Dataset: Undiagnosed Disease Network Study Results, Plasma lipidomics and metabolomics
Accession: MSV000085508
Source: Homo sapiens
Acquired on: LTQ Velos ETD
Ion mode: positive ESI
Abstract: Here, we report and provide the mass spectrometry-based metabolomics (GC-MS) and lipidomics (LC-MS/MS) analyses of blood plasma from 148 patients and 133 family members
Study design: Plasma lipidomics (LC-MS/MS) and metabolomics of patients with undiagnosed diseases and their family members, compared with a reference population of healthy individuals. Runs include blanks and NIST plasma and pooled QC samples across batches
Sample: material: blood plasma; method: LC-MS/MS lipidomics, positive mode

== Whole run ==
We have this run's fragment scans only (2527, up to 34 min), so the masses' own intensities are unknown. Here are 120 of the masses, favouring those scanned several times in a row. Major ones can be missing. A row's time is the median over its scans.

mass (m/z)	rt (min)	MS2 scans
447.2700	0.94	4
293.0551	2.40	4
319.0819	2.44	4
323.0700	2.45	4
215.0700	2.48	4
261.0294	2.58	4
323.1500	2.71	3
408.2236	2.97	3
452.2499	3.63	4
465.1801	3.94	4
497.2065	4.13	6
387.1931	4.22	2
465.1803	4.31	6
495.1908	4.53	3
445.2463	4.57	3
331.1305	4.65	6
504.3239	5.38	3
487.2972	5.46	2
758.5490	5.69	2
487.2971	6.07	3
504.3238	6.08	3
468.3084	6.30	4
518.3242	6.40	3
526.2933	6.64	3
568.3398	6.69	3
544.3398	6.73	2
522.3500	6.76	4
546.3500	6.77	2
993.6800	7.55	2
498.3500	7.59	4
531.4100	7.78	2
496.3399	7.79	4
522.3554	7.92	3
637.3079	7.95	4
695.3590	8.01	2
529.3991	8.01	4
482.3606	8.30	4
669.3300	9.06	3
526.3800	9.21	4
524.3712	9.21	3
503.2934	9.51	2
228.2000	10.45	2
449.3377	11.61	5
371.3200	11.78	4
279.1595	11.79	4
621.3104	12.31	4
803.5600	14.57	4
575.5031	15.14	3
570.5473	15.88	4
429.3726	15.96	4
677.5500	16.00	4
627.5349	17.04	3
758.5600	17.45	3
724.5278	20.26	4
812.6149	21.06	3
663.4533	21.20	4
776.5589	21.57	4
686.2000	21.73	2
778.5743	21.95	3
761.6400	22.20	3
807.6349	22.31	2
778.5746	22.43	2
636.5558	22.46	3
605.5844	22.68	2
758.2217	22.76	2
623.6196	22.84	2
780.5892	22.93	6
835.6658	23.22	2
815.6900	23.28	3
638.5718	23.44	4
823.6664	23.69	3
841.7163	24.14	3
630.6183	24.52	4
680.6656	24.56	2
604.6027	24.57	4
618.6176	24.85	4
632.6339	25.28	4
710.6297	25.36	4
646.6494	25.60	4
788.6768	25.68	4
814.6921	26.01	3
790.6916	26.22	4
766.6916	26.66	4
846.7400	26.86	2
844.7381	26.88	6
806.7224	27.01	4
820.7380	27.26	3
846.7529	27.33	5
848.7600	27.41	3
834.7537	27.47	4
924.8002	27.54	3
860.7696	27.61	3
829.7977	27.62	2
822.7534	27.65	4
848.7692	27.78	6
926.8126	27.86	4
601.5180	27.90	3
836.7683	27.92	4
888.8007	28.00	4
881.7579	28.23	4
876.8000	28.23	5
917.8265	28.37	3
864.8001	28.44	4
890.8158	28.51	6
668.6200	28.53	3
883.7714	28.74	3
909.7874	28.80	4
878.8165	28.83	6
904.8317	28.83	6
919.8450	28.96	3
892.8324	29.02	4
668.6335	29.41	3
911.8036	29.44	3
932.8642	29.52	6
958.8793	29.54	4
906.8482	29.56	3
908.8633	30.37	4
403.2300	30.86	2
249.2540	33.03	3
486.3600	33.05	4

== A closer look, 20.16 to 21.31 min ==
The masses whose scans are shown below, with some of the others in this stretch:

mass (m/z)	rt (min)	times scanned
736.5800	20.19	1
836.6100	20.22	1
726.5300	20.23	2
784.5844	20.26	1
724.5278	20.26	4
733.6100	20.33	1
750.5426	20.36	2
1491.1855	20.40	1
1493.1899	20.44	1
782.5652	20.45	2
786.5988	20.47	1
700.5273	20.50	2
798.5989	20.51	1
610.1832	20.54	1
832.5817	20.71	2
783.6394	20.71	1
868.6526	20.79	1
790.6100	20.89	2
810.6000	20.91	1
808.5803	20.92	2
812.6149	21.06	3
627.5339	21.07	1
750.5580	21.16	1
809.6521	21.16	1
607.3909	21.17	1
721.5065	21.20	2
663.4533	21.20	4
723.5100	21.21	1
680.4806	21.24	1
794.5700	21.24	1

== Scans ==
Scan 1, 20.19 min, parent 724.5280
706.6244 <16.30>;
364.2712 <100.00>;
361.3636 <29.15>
Ion formula probably C41H75NO7P+. A better scan would help confirm this.

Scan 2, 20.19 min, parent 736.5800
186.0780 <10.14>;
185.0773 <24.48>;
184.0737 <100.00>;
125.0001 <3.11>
A weak lead: PC O-32:0;O, C40H82NO8P, [M+H]+. Estimated probability 0.83.
Peaks: m/z 184.0737 C5H15NO4P+

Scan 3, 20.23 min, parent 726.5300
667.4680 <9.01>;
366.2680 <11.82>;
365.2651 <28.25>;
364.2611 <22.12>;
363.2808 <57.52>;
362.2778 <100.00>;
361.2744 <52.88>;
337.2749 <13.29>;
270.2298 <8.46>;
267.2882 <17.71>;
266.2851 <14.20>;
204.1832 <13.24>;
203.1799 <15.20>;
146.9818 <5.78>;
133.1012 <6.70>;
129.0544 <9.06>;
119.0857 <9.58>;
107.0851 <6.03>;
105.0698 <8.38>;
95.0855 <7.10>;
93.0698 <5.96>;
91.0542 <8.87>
Fragments with one fitting formula: 133.1012 C10H13+, 129.0544 C6H9O3+, 119.0857 C9H11+, 107.0851 C8H11+, 105.0698 C8H9+, 95.0855 C7H11+, 93.0698 C7H9+, 91.0542 C7H7+.

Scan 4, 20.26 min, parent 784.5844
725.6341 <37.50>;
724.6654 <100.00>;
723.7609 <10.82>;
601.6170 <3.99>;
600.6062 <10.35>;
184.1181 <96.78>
Ion formula probably C44H83NO8P+. Much of the strong signal is not assigned to this ion.

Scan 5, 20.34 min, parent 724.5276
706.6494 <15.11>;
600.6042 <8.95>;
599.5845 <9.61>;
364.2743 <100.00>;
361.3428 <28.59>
Ion formula probably C41H75NO7P+. A better scan would help confirm this. Estimated probability 0.82.

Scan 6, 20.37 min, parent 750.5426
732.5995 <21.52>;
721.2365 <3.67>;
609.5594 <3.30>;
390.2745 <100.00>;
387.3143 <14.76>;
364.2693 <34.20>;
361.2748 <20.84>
Composition C43H77NO7P+; not identified further. A better scan would help confirm this.

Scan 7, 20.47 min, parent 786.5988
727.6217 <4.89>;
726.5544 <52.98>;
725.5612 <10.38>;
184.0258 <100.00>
Ion formula probably C44H85NO8P+. A better scan would help confirm this.

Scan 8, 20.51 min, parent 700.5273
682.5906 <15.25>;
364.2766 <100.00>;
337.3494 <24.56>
Ion formula probably C39H75NO7P+. Estimated probability 0.79. Class: Glycerophospholipids.

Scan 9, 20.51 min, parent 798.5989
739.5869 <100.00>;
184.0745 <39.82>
Ion C45H85NO8P+, likely [M+H]+ of C45H84NO8P; structure open. Estimated probability 0.82.
Peaks: m/z 739.5869 C43H82NO6P+•

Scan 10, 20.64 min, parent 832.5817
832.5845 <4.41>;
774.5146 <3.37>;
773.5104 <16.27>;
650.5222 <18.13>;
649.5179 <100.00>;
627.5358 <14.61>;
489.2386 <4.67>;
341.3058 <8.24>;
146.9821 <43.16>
A weak lead: PC 38:4, C46H84NO8P, [M+Na]+. Estimated probability 0.50.
Peaks: m/z 146.9821 C2H5NaO4P+; m/z 341.3058 C21H41O3+; m/z 489.2386 C25H39NaO6P+; m/z 627.5358 C41H71O4+; m/z 773.5104 C43H75NaO8P+ loss of C3H9N; m/z 832.5845 precursor

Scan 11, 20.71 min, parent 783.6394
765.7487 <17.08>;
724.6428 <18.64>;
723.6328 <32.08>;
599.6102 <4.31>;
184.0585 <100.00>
Ion formula probably C45H88N2O6P+. A better scan would help confirm this. Much of the strong signal is not assigned to this ion.

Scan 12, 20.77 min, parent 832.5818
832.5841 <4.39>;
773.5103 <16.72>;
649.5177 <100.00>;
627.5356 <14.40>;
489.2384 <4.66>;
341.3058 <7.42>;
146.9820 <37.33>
A weak lead: PC 38:4, C46H84NO8P, [M+Na]+. Estimated probability 0.50.
Peaks: m/z 146.9820 C2H5NaO4P+; m/z 341.3058 C21H41O3+; m/z 489.2384 C25H39NaO6P+; m/z 627.5356 C41H71O4+; m/z 773.5103 C43H75NaO8P+ loss of C3H9N; m/z 832.5841 precursor

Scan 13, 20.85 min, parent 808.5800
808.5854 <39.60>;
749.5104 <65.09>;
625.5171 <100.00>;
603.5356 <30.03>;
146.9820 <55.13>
Ion formula probably C44H84NNaO8P+. Estimated probability 0.64.
Peaks: m/z 146.9820 C2H5NaO4P+; m/z 603.5356 C39H71O4+; m/z 749.5104 C41H75NaO8P+ loss of C3H9N; m/z 808.5854 precursor

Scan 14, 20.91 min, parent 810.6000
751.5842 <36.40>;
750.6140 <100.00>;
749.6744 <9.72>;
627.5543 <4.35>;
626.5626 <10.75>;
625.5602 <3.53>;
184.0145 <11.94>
Ion C46H85NO8P+, likely [M+H]+ of C46H84NO8P; structure open. Estimated probability 0.86. Class: Glycerophospholipids. A better scan would help confirm this.
Peaks: m/z 626.5626 C38H77NO3P+

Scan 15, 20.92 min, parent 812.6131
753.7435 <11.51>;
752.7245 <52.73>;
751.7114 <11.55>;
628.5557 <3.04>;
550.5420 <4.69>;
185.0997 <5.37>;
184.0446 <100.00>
Composition C46H87NO8P+; not identified further. A better scan would help confirm this.

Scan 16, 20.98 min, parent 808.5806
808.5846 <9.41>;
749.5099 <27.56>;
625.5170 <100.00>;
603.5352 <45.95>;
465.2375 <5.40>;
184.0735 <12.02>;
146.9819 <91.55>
Ion C44H84NNaO8P+, likely [M+Na]+ of C44H84NO8P; structure open. Estimated probability 0.70. Class: Glycerophospholipids.
Peaks: m/z 146.9819 C2H5NaO4P+; m/z 465.2375 C23H39NaO6P+; m/z 749.5099 C41H75NaO8P+ loss of C3H9N; m/z 808.5846 precursor

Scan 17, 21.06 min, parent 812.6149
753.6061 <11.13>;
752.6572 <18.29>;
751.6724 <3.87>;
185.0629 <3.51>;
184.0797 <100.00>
Ion formula probably C46H87NO8P+. A better scan would help confirm this. Much of the strong signal is not assigned to this ion.

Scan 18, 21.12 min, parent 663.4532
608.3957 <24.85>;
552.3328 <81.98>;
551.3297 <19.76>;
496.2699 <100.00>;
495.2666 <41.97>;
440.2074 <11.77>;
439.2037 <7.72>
Likely Tris(2,4-di-tert-butylphenyl)phosphate, CC(C)(C)c1ccc(OP(=O)(Oc2ccc(C(C)(C)C)cc2C(C)(C)C)Oc2ccc(C(C)(C)C)cc2C(C)(C)C)c(C(C)(C)C)c1 (C42H63O4P, [M+H]+).

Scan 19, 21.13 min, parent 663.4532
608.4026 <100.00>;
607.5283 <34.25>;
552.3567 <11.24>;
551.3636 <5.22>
Composition C42H64O4P+; not identified further. A better scan would help confirm this.

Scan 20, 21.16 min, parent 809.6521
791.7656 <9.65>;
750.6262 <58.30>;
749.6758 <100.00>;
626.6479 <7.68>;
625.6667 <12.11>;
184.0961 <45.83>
Ion formula probably C47H90N2O6P+. A better scan would help confirm this. Estimated probability 0.71.
Peaks: m/z 184.0961 C9H14NO3+; m/z 625.6667 C45H85+; m/z 750.6262 C46H87O5P+•

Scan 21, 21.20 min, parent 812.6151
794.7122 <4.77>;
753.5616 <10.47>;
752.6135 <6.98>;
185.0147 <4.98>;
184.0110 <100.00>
Ion formula probably C46H87NO8P+. A better scan would help confirm this. Much of the strong signal is not assigned to this ion.

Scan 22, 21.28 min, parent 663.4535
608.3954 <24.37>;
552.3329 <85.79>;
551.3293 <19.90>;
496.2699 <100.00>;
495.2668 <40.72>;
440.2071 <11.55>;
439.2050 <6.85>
Likely Tris(2,4-di-tert-butylphenyl)phosphate, CC(C)(C)c1ccc(OP(=O)(Oc2ccc(C(C)(C)C)cc2C(C)(C)C)Oc2ccc(C(C)(C)C)cc2C(C)(C)C)c(C(C)(C)C)c1 (C42H63O4P, [M+H]+).

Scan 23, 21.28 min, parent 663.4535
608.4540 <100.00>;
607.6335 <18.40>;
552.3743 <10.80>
Composition C42H64O4P+; not identified further. A better scan would help confirm this. Much of the strong signal is not assigned to this ion.

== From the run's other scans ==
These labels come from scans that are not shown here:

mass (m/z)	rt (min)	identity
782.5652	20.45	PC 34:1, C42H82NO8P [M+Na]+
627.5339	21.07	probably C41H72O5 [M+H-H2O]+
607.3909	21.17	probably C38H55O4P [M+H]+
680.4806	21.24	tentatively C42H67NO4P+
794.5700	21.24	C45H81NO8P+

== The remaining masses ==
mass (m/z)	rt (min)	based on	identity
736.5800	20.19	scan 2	tentatively PC O-32:0;O, C40H82NO8P [M+H]+
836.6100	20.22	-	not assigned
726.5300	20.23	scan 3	not assigned
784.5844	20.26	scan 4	tentatively C44H83NO8P+ (the spectrum may be mixed)
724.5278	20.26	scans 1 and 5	tentatively C41H75NO7P+
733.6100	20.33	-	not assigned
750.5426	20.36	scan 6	probably C43H77NO7P+
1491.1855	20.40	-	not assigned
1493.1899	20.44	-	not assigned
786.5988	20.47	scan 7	tentatively C44H85NO8P+
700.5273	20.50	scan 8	tentatively C39H75NO7P+
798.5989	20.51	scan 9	probably C45H84NO8P [M+H]+
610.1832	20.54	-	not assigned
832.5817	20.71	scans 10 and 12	tentatively PC 38:4, C46H84NO8P [M+Na]+
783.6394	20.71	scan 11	tentatively C45H88N2O6P+ (the spectrum may be mixed)
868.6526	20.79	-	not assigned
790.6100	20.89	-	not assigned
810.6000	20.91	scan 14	probably C46H84NO8P [M+H]+
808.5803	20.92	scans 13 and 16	probably C44H84NO8P [M+Na]+
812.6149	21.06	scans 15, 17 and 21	probably C46H87NO8P+
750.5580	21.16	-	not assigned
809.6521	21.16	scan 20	tentatively C47H90N2O6P+
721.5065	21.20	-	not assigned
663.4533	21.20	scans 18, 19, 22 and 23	likely Tris(2,4-di-tert-butylphenyl)phosphate, C42H63O4P [M+H]+, usually a lab contaminant
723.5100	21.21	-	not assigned